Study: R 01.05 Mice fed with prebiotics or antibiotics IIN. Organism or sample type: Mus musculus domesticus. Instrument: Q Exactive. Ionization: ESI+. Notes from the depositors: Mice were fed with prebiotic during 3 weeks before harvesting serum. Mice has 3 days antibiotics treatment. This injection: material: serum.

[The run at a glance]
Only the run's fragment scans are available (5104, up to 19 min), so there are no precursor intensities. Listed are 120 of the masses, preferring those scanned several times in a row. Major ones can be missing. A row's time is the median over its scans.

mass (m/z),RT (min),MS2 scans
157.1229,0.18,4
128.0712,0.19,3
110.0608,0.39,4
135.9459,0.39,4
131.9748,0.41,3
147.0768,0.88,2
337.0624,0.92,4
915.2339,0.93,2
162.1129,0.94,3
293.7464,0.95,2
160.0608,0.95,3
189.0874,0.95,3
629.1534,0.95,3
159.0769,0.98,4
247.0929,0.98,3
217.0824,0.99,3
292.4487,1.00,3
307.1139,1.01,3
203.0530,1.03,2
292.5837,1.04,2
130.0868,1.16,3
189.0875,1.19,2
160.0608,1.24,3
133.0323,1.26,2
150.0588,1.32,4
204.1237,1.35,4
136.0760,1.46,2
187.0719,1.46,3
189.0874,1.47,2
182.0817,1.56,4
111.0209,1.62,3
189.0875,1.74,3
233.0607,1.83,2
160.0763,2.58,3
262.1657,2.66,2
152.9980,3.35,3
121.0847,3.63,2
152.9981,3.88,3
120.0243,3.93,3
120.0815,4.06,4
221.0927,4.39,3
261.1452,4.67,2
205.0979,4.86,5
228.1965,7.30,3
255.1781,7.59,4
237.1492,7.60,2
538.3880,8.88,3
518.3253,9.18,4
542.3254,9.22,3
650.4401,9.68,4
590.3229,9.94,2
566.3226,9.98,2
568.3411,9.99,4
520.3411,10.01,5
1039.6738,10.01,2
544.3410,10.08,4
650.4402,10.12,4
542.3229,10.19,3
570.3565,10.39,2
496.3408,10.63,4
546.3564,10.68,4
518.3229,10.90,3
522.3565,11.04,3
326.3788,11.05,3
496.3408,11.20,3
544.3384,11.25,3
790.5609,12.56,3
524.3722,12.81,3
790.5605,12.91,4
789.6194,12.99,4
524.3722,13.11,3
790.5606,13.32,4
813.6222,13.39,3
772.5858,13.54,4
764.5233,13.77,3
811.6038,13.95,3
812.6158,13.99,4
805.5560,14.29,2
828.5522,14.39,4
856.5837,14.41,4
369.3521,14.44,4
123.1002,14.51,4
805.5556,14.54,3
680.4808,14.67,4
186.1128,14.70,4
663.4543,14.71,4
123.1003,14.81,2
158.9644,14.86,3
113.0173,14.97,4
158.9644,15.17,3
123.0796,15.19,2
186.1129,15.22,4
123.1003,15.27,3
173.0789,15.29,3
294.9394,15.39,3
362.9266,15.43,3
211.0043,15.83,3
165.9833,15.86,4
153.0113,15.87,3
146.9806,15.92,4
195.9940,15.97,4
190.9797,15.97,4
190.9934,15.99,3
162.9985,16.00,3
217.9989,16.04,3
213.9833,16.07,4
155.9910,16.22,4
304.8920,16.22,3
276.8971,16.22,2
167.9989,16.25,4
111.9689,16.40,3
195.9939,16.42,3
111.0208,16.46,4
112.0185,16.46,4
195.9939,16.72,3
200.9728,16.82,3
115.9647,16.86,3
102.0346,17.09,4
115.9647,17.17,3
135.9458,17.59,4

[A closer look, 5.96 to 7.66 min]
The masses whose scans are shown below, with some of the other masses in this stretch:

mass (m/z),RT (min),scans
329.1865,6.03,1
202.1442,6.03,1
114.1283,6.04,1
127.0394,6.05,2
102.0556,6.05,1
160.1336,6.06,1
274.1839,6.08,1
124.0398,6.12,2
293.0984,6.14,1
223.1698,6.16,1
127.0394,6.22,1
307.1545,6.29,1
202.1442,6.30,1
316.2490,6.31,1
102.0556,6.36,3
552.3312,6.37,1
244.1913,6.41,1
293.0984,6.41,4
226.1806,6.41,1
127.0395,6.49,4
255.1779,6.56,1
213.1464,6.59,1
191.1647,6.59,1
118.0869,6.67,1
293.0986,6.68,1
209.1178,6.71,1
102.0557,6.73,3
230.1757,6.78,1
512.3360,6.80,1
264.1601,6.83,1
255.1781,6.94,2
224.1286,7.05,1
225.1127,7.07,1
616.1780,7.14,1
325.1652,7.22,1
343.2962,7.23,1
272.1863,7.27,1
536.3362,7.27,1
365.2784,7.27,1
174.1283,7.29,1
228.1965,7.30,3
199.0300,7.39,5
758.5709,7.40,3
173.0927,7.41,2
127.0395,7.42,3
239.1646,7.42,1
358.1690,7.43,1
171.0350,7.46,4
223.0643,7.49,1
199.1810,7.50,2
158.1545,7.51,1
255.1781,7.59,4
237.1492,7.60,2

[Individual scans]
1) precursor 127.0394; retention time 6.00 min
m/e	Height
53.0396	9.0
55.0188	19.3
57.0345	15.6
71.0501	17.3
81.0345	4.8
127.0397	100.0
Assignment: Composition C6H7O3+; not identified further. Class: Pyrans.
Peaks: 53.0396 C4H5+ loss of C2H2O3 | 55.0188 C3H3O+ loss of C3H4O2 | 57.0345 C3H5O+ loss of C3H2O2 | 71.0501 C4H7O+ loss of C2O2 | 81.0345 C5H5O+ loss of CH2O2 | 127.0397 C6H7O3+ precursor

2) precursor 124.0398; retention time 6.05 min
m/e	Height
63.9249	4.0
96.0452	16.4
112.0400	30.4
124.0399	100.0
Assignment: Ion C6H6NO2+, likely [M+H]+ of C6H5NO2; structure open.
Peaks: 96.0452 C5H6NO+ loss of CO | 124.0399 C6H6NO2+ precursor
Chance of each structure for C6H5NO2 [M+H]+: 27% Picolinic acid, O=C(O)c1ccccn1 | 5% 5-hydroxypyridine-2-carbaldehyde, O=Cc1ccc(O)cn1 | 68% none of these

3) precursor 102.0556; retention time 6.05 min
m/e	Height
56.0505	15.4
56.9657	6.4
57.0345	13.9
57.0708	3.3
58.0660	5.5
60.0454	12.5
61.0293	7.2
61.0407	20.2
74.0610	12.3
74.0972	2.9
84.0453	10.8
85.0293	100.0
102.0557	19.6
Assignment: Composition C4H8NO2+; not identified further.
Peaks: 56.0505 C3H6N+ loss of CH2O2 | 57.0345 C3H5O+ loss of CH3NO | 58.0660 C3H8N+ loss of CO2 | 60.0454 C2H6NO+ loss of C2H2O | 61.0293 C2H5O2+ loss of C2H3N | 74.0610 C3H8NO+ loss of CO | 84.0453 C4H6NO+ loss of H2O | 85.0293 C4H5O2+ loss of NH3 | 102.0557 C4H8NO2+ precursor

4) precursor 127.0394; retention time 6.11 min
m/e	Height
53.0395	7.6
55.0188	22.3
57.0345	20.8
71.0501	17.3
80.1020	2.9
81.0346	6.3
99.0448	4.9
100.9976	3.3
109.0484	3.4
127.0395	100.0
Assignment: Composition C6H7O3+; not identified further.
Peaks: 53.0395 C4H5+ loss of C2H2O3 | 55.0188 C3H3O+ loss of C3H4O2 | 57.0345 C3H5O+ loss of C3H2O2 | 71.0501 C4H7O+ loss of C2O2 | 81.0346 C5H5O+ loss of CH2O2 | 99.0448 C5H7O2+ loss of CO | 127.0395 C6H7O3+ precursor

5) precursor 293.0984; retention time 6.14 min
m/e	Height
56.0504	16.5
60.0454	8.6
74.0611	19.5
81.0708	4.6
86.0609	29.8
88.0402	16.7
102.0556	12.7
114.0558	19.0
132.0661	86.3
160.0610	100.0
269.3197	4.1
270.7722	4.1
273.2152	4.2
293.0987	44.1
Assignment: Neutral formula C10H16N2O8 ([M+H]+); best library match EDTA, SMILES O=C(O)CN(CCN(CC(=O)O)CC(=O)O)CC(=O)O. Isomers are not excluded. Belongs to Organic acids and derivatives > Carboxylic acids and derivatives.
Peaks: 56.0504 C3H6N+ | 60.0454 C2H6NO+ | 74.0611 C3H8NO+ | 86.0609 C4H8NO+ | 88.0402 C3H6NO2+ | 102.0556 C4H8NO2+ | 114.0558 C5H8NO2+ | 132.0661 C5H10NO3+ | 160.0610 C6H10NO4+ from *CCN(CC(=O)O)CC(=O)O | 293.0987 C10H17N2O8+ precursor

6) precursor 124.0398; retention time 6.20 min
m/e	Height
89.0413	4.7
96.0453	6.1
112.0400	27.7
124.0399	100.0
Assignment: Ion C6H6NO2+, likely [M+H]+ of C6H5NO2; structure open. Class: Pyridines and derivatives.
Peaks: 96.0453 C5H6NO+ loss of CO | 124.0399 C6H6NO2+ precursor
Chance of each structure for C6H5NO2 [M+H]+: 11% 4H-pyrano[3,2-d][1,2]oxazole, C1=COc2oncc2C1 | 6% 4-oxopyridine-1-carbaldehyde, O=Cn1ccc(=O)cc1 | 4% 4-oxo-3H-pyridine-2-carbaldehyde, O=CC1=NC=CC(=O)C1 | 79% none of these

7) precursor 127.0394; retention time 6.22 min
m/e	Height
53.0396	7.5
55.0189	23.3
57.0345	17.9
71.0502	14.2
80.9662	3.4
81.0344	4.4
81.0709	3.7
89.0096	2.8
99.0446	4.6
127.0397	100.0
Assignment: Composition C6H7O3+; not identified further. Class: Pyrans.
Peaks: 53.0396 C4H5+ loss of C2H2O3 | 55.0189 C3H3O+ loss of C3H4O2 | 57.0345 C3H5O+ loss of C3H2O2 | 71.0502 C4H7O+ loss of C2O2 | 81.0344 C5H5O+ loss of CH2O2 | 99.0446 C5H7O2+ loss of CO | 127.0397 C6H7O3+ precursor

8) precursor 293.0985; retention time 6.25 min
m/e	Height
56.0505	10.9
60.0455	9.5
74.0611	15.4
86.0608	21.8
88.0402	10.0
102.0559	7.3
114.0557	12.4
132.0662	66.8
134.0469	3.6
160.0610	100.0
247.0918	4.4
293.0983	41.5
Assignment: [M+H]+ of EDTA (C10H16N2O8); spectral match. O=C(O)CN(CCN(CC(=O)O)CC(=O)O)CC(=O)O.
Peaks: 56.0505 C3H6N+ | 60.0455 C2H6NO+ | 74.0611 C3H8NO+ | 86.0608 C4H8NO+ | 88.0402 C3H6NO2+ | 102.0559 C4H8NO2+ | 114.0557 C5H8NO2+ | 132.0662 C5H10NO3+ | 160.0610 C6H10NO4+ from *CCN(CC(=O)O)CC(=O)O | 293.0983 C10H17N2O8+ precursor

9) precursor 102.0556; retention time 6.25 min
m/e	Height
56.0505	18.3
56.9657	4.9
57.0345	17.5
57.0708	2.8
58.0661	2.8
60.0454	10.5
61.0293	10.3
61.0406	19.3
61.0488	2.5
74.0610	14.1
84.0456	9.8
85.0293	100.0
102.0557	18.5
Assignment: Composition C4H8NO2+; not identified further.
Peaks: 56.0505 C3H6N+ loss of CH2O2 | 57.0345 C3H5O+ loss of CH3NO | 60.0454 C2H6NO+ loss of C2H2O | 61.0293 C2H5O2+ loss of C2H3N | 74.0610 C3H8NO+ loss of CO | 84.0456 C4H6NO+ loss of H2O | 85.0293 C4H5O2+ loss of NH3 | 102.0557 C4H8NO2+ precursor

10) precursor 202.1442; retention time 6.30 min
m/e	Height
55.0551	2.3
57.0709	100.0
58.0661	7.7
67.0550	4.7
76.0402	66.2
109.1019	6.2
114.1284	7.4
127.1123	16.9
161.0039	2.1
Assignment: Putatively Capryloylglycine (C10H19NO3, [M+H]+): CCCCCCCC(=O)NCC(=O)O.
Peaks: 55.0551 C4H7+ | 57.0709 C4H9+ from *CCCC | 67.0550 C5H7+ | 76.0402 C2H6NO2+ | 109.1019 C8H13+ loss of C2H7NO3 | 127.1123 C8H15O+ from *C(=O)CCCCCCC

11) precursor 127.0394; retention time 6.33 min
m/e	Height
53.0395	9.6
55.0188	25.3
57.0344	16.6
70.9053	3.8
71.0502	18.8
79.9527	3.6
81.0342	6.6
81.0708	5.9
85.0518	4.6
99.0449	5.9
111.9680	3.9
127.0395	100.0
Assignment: Composition C6H7O3+; not identified further. Class: Pyrans.
Peaks: 53.0395 C4H5+ loss of C2H2O3 | 55.0188 C3H3O+ loss of C3H4O2 | 57.0344 C3H5O+ loss of C3H2O2 | 71.0502 C4H7O+ loss of C2O2 | 81.0342 C5H5O+ loss of CH2O2 | 99.0449 C5H7O2+ loss of CO | 127.0395 C6H7O3+ precursor

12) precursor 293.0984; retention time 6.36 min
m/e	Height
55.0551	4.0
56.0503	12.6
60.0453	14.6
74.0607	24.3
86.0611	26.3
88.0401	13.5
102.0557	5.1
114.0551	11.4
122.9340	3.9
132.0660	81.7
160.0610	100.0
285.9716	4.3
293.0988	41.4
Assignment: [M+H]+ of EDTA (C10H16N2O8); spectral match. C(=O)(O)CN(CCN(CC(=O)O)CC(=O)O)CC(=O)O. (Organic acids and derivatives > Carboxylic acids and derivatives).
Peaks: 56.0503 C3H6N+ | 60.0453 C2H6NO+ | 74.0607 C3H8NO+ | 86.0611 C4H8NO+ | 88.0401 C3H6NO2+ | 102.0557 C4H8NO2+ | 114.0551 C5H8NO2+ | 132.0660 C5H10NO3+ | 160.0610 C6H10NO4+ from *CCN(CC(=O)O)CC(=O)O | 293.0988 C10H17N2O8+ precursor

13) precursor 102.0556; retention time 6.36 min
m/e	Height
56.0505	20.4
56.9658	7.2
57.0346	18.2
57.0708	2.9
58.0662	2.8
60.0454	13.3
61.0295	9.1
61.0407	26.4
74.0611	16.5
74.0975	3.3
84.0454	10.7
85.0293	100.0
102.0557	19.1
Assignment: Composition C4H8NO2+; not identified further.
Peaks: 56.0505 C3H6N+ loss of CH2O2 | 57.0346 C3H5O+ loss of CH3NO | 60.0454 C2H6NO+ loss of C2H2O | 61.0295 C2H5O2+ loss of C2H3N | 74.0611 C3H8NO+ loss of CO | 84.0454 C4H6NO+ loss of H2O | 85.0293 C4H5O2+ loss of NH3 | 102.0557 C4H8NO2+ precursor

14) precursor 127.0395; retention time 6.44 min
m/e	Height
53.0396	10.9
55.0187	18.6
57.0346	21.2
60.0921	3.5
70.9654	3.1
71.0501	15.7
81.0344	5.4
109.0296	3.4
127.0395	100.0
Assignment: Composition C6H7O3+; not identified further. Class: Pyrans.
Peaks: 53.0396 C4H5+ loss of C2H2O3 | 55.0187 C3H3O+ loss of C3H4O2 | 57.0346 C3H5O+ loss of C3H2O2 | 71.0501 C4H7O+ loss of C2O2 | 81.0344 C5H5O+ loss of CH2O2 | 109.0296 C6H5O2+ loss of H2O | 127.0395 C6H7O3+ precursor

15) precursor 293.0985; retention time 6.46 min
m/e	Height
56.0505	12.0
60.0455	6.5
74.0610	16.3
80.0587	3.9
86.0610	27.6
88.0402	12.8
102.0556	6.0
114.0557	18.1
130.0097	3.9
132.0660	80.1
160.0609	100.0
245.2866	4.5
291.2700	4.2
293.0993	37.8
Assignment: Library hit: EDTA; C10H16N2O8; [M+H]+; O=C(O)CN(CCN(CC(=O)O)CC(=O)O)CC(=O)O. Compound class: Carboxylic acids and derivatives.
Peaks: 56.0505 C3H6N+ | 60.0455 C2H6NO+ | 74.0610 C3H8NO+ | 86.0610 C4H8NO+ | 88.0402 C3H6NO2+ | 102.0556 C4H8NO2+ | 114.0557 C5H8NO2+ | 132.0660 C5H10NO3+ | 160.0609 C6H10NO4+ from *CCN(CC(=O)O)CC(=O)O | 293.0993 C10H17N2O8+ precursor

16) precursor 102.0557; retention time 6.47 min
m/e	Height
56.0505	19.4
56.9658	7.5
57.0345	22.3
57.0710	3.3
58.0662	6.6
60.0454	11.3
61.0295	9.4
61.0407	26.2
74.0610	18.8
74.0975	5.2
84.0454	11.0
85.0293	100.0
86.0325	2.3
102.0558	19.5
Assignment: Composition C4H8NO2+; not identified further.
Peaks: 56.0505 C3H6N+ loss of CH2O2 | 57.0345 C3H5O+ loss of CH3NO | 58.0662 C3H8N+ loss of CO2 | 60.0454 C2H6NO+ loss of C2H2O | 61.0295 C2H5O2+ loss of C2H3N | 74.0610 C3H8NO+ loss of CO | 84.0454 C4H6NO+ loss of H2O | 85.0293 C4H5O2+ loss of NH3 | 102.0558 C4H8NO2+ precursor

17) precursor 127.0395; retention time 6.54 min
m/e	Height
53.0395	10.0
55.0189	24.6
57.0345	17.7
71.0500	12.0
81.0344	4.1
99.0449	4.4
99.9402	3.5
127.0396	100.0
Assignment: Composition C6H7O3+; not identified further. Class: Pyrans.
Peaks: 53.0395 C4H5+ loss of C2H2O3 | 55.0189 C3H3O+ loss of C3H4O2 | 57.0345 C3H5O+ loss of C3H2O2 | 71.0500 C4H7O+ loss of C2O2 | 81.0344 C5H5O+ loss of CH2O2 | 99.0449 C5H7O2+ loss of CO | 127.0396 C6H7O3+ precursor

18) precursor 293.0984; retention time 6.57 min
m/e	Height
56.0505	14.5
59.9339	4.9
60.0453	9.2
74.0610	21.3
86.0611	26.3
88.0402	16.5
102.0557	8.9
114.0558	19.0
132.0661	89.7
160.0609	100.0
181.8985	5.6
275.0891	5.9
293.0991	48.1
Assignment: Neutral formula C10H16N2O8 ([M+H]+); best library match EDTA, SMILES O=C(O)CN(CCN(CC(=O)O)CC(=O)O)CC(=O)O. Class: Organic acids and derivatives / Carboxylic acids and derivatives.
Peaks: 56.0505 C3H6N+ | 60.0453 C2H6NO+ | 74.0610 C3H8NO+ | 86.0611 C4H8NO+ | 88.0402 C3H6NO2+ | 102.0557 C4H8NO2+ | 114.0558 C5H8NO2+ | 132.0661 C5H10NO3+ | 160.0609 C6H10NO4+ from *CCN(CC(=O)O)CC(=O)O | 293.0991 C10H17N2O8+ precursor

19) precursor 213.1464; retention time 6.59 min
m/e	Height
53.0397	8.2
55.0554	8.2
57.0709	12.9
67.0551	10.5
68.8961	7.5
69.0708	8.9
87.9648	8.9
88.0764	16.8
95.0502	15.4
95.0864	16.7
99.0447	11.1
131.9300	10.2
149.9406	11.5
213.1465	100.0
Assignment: Composition C10H22NaO3+; not identified further. Another ion of the same compound would help confirm this.

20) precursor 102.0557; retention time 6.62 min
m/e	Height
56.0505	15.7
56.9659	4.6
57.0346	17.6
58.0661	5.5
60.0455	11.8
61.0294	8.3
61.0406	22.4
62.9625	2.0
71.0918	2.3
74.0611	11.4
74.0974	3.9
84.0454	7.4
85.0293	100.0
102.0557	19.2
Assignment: Composition C4H8NO2+; not identified further.
Peaks: 56.0505 C3H6N+ loss of CH2O2 | 57.0346 C3H5O+ loss of CH3NO | 58.0661 C3H8N+ loss of CO2 | 60.0455 C2H6NO+ loss of C2H2O | 61.0294 C2H5O2+ loss of C2H3N | 74.0611 C3H8NO+ loss of CO | 84.0454 C4H6NO+ loss of H2O | 85.0293 C4H5O2+ loss of NH3 | 102.0557 C4H8NO2+ precursor

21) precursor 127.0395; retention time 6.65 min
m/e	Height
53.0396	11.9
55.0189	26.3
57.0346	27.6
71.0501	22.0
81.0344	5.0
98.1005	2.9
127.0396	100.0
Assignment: Composition C6H7O3+; not identified further. Class: Pyrans.
Peaks: 53.0396 C4H5+ loss of C2H2O3 | 55.0189 C3H3O+ loss of C3H4O2 | 57.0346 C3H5O+ loss of C3H2O2 | 71.0501 C4H7O+ loss of C2O2 | 81.0344 C5H5O+ loss of CH2O2 | 127.0396 C6H7O3+ precursor

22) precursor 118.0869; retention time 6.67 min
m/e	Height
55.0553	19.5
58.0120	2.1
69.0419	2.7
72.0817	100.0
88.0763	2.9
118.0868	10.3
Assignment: Composition C5H12NO2+; not identified further. Class: Carboxylic acids and derivatives.
Peaks: 55.0553 C4H7+ loss of CH5NO2 | 72.0817 C4H10N+ loss of CH2O2 | 118.0868 C5H12NO2+ precursor

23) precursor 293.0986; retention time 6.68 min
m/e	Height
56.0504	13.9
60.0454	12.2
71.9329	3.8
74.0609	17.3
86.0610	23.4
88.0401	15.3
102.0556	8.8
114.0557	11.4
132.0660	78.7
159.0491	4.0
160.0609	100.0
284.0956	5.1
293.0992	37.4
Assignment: Neutral formula C10H16N2O8 ([M+H]+); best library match EDTA, SMILES O=C(O)CN(CCN(CC(=O)O)CC(=O)O)CC(=O)O. Stereochemistry is not determined. (Organic acids and derivatives / Carboxylic acids and derivatives).
Peaks: 56.0504 C3H6N+ | 60.0454 C2H6NO+ | 74.0609 C3H8NO+ | 86.0610 C4H8NO+ | 88.0401 C3H6NO2+ | 102.0556 C4H8NO2+ | 114.0557 C5H8NO2+ | 132.0660 C5H10NO3+ | 160.0609 C6H10NO4+ from *CCN(CC(=O)O)CC(=O)O | 293.0992 C10H17N2O8+ precursor

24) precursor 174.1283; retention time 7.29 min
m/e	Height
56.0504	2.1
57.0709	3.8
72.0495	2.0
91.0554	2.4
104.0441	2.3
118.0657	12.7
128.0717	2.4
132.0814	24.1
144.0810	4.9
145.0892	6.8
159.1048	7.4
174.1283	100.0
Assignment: C12H15N, seen as [M+H]+. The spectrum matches 2,2,4-Trimethyl-1,2-dihydroquinoline, C1(C)(C)C=C(C)c2ccccc2N1 (MSI level 2).
Peaks: 118.0657 C8H8N+ loss of C4H8 | 132.0814 C9H10N+ loss of C3H6 | 144.0810 C10H10N+ loss of C2H6 | 145.0892 C10H11N+• | 159.1048 C11H13N+• | 174.1283 C12H16N+ precursor

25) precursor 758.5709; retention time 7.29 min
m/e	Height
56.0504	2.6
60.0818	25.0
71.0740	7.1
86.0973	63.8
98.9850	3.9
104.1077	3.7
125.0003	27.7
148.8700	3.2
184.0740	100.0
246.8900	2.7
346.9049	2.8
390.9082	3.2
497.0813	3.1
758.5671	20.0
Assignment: Level 3: PC 34:2 | C42H80NO8P | [M+H]+. Only the total of carbons and double bonds is known.
Peaks: 60.0818 C3H10N+ | 86.0973 C5H12N+ | 125.0003 C2H6O4P+ | 184.0740 C5H15NO4P+ | 758.5671 C42H81NO8P+ precursor

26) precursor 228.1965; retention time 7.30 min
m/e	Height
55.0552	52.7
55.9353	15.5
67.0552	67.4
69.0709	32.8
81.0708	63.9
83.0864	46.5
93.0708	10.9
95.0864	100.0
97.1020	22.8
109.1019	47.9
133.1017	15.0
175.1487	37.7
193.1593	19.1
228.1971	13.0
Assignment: Composition C13H26NO2+; not identified further.
Peaks: 55.0552 C4H7+ | 67.0552 C5H7+ | 69.0709 C5H9+ | 81.0708 C6H9+ | 83.0864 C6H11+ | 93.0708 C7H9+ | 95.0864 C7H11+ | 97.1020 C7H13+ | 109.1019 C8H13+ | 133.1017 C10H13+ | 175.1487 C13H19+ loss of 2 H2O + NH3 | 193.1593 C13H21O+ loss of H2O + NH3 | 228.1971 C13H26NO2+ precursor

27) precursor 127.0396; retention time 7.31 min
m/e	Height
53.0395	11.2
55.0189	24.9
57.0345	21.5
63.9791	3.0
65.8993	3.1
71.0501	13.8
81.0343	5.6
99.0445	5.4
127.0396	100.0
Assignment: Composition C6H7O3+; not identified further. Class: Pyrans.
Peaks: 53.0395 C4H5+ loss of C2H2O3 | 55.0189 C3H3O+ loss of C3H4O2 | 57.0345 C3H5O+ loss of C3H2O2 | 71.0501 C4H7O+ loss of C2O2 | 81.0343 C5H5O+ loss of CH2O2 | 99.0445 C5H7O2+ loss of CO | 127.0396 C6H7O3+ precursor

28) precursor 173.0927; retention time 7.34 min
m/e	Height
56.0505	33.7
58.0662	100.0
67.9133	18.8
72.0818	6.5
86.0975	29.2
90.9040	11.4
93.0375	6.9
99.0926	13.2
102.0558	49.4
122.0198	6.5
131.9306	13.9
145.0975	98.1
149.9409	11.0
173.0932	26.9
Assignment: Composition C7H13N2O3+; not identified further.
Peaks: 56.0505 C3H6N+ | 58.0662 C3H8N+ | 72.0818 C4H10N+ | 86.0975 C5H12N+ loss of C2HNO3 | 99.0926 C5H11N2+ loss of C2H2O3 | 102.0558 C4H8NO2+ loss of C3H5NO | 145.0975 C6H13N2O2+ loss of CO | 173.0932 C7H13N2O3+ precursor

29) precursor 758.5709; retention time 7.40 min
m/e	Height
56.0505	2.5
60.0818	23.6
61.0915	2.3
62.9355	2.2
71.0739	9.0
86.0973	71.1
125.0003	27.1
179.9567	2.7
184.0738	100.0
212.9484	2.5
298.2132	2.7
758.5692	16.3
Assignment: Lipid: PC 34:2 (C42H80NO8P, [M+H]+). Sum composition; the individual chains are not resolved.
Peaks: 60.0818 C3H10N+ | 86.0973 C5H12N+ | 125.0003 C2H6O4P+ | 184.0738 C5H15NO4P+ | 758.5692 C42H81NO8P+ precursor

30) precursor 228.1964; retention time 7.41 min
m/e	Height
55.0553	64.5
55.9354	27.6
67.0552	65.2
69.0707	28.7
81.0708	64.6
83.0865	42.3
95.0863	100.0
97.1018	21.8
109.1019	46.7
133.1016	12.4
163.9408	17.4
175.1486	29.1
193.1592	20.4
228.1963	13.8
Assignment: Composition C13H26NO2+; not identified further.
Peaks: 55.0553 C4H7+ | 67.0552 C5H7+ | 69.0707 C5H9+ | 81.0708 C6H9+ | 83.0865 C6H11+ | 95.0863 C7H11+ | 97.1018 C7H13+ | 109.1019 C8H13+ | 133.1016 C10H13+ | 175.1486 C13H19+ loss of 2 H2O + NH3 | 193.1592 C13H21O+ loss of H2O + NH3 | 228.1963 C13H26NO2+ precursor

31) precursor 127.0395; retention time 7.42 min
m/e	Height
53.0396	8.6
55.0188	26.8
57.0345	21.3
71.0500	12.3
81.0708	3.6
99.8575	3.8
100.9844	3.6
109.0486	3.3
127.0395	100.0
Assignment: Composition C6H7O3+; not identified further. Class: Pyrans.
Peaks: 53.0396 C4H5+ loss of C2H2O3 | 55.0188 C3H3O+ loss of C3H4O2 | 57.0345 C3H5O+ loss of C3H2O2 | 71.0500 C4H7O+ loss of C2O2 | 127.0395 C6H7O3+ precursor

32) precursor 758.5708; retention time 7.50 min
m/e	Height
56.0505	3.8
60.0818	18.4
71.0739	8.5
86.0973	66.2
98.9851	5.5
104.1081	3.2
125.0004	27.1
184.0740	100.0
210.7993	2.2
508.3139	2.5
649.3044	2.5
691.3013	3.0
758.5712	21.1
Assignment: PC 34:2, C42H80NO8P, [M+H]+; phosphatidylcholine by its class-specific fragments.
Peaks: 60.0818 C3H10N+ | 86.0973 C5H12N+ | 98.9851 H4O4P+ | 125.0004 C2H6O4P+ | 184.0740 C5H15NO4P+ | 758.5712 C42H81NO8P+ precursor

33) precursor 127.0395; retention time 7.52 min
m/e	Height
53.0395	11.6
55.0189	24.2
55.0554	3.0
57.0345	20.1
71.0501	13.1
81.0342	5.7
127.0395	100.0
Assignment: Composition C6H7O3+; not identified further. Class: Pyrans.
Peaks: 53.0395 C4H5+ loss of C2H2O3 | 55.0189 C3H3O+ loss of C3H4O2 | 55.0554 C4H7+ loss of C2O3 | 57.0345 C3H5O+ loss of C3H2O2 | 71.0501 C4H7O+ loss of C2O2 | 81.0342 C5H5O+ loss of CH2O2 | 127.0395 C6H7O3+ precursor

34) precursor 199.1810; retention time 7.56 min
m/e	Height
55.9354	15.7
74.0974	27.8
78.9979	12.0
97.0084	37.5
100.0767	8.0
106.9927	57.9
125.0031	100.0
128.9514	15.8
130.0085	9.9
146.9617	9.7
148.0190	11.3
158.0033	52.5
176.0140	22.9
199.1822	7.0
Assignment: Tentative composition C11H23N2O+. Much of the strong signal is not assigned to this ion.

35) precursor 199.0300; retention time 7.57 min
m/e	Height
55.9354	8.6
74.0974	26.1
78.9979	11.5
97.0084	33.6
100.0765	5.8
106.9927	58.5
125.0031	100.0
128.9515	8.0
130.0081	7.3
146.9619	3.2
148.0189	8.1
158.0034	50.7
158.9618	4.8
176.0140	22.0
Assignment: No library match. Formula: undetermined.

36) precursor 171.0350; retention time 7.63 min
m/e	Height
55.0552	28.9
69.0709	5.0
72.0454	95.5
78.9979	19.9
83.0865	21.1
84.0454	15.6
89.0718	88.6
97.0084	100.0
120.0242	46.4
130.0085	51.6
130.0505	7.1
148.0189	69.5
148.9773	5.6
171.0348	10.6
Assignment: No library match. Formula: undetermined.

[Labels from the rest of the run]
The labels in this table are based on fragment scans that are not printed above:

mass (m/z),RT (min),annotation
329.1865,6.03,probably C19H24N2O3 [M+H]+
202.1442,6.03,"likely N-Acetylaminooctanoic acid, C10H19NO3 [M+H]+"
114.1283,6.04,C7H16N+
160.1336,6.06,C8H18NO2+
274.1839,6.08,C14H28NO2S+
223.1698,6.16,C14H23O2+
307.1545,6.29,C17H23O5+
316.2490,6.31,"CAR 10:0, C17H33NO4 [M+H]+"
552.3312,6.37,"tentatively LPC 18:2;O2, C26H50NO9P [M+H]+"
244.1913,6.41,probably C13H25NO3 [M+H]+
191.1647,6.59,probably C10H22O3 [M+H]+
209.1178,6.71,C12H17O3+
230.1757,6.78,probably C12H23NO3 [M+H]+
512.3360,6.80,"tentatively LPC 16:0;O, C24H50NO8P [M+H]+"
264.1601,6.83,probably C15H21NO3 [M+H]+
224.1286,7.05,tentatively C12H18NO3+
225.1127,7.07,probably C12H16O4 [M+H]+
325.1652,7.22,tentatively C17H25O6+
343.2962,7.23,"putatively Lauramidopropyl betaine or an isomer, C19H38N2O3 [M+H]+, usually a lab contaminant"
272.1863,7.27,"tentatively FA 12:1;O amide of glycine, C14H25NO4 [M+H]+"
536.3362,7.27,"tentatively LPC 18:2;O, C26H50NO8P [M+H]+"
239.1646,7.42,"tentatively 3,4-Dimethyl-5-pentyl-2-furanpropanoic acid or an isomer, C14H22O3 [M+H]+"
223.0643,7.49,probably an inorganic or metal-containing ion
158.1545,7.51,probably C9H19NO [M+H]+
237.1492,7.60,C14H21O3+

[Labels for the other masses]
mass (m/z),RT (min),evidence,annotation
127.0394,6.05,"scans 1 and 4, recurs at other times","C6H7O3+ (perhaps background, or a peak's tail)"
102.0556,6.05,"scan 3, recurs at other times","C4H8NO2+ (perhaps background, or a peak's tail)"
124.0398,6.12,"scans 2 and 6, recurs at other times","probably C6H5NO2 [M+H]+ (perhaps background, or a peak's tail)"
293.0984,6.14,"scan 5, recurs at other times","putatively EDTA, C10H16N2O8 [M+H]+, usually a lab contaminant (perhaps background, or a peak's tail)"
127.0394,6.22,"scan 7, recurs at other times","C6H7O3+ (perhaps background, or a peak's tail)"
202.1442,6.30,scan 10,"putatively Capryloylglycine, C10H19NO3 [M+H]+"
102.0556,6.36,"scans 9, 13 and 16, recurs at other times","C4H8NO2+ (perhaps background, or a peak's tail)"
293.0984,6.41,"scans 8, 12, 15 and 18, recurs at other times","putatively EDTA, C10H16N2O8 [M+H]+, usually a lab contaminant (perhaps background, or a peak's tail)"
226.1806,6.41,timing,probably [M+H-H2O]+ of the molecule that gives 244.1913 (C13H25NO3)
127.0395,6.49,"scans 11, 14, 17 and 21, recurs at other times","C6H7O3+ (perhaps background, or a peak's tail)"
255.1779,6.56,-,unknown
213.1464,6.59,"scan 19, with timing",probably [M+Na]+ of the molecule that gives 191.1647 (C10H22O3)
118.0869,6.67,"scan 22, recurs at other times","C5H12NO2+ (perhaps background, or a peak's tail)"
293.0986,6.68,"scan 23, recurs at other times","putatively EDTA, C10H16N2O8 [M+H]+, usually a lab contaminant (perhaps background, or a peak's tail)"
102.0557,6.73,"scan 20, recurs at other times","C4H8NO2+ (perhaps background, or a peak's tail)"
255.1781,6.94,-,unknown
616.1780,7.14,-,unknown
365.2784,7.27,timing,"probably [M+Na]+ of the molecule that gives 343.2962 (putatively Lauramidopropyl betaine or an isomer), usually a lab contaminant"
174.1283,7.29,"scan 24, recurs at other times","putatively 2,2,4-Trimethyl-1,2-dihydroquinoline, C12H15N [M+H]+, usually a lab contaminant (perhaps background, or a peak's tail)"
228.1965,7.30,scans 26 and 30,C13H26NO2+
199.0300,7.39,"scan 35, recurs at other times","unknown (perhaps background, or a peak's tail)"
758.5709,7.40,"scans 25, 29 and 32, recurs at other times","PC 34:2, C42H80NO8P [M+H]+ (perhaps background, or a peak's tail)"
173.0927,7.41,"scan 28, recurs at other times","C7H13N2O3+ (perhaps background, or a peak's tail)"
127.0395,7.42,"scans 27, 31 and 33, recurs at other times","C6H7O3+ (perhaps background, or a peak's tail)"
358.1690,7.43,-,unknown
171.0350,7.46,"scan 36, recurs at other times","unknown (perhaps background, or a peak's tail)"
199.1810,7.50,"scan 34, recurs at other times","tentatively C11H23N2O+ (the spectrum may be mixed) (perhaps background, or a peak's tail)"
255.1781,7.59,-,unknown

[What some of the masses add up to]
- At 6.41 min, 2 masses probably come from one molecule, C13H25NO3: 244.1913 [M+H]+ and 226.1806 [M+H-H2O]+.
- At 6.59 min, 2 masses probably come from one molecule, C10H22O3: 191.1647 [M+H]+ and 213.1464 [M+Na]+.
- At 7.23 min, 2 masses probably come from one molecule, putatively Lauramidopropyl betaine or an isomer (C19H38N2O3), usually a lab contaminant: 343.2962 [M+H]+ and 365.2784 [M+Na]+.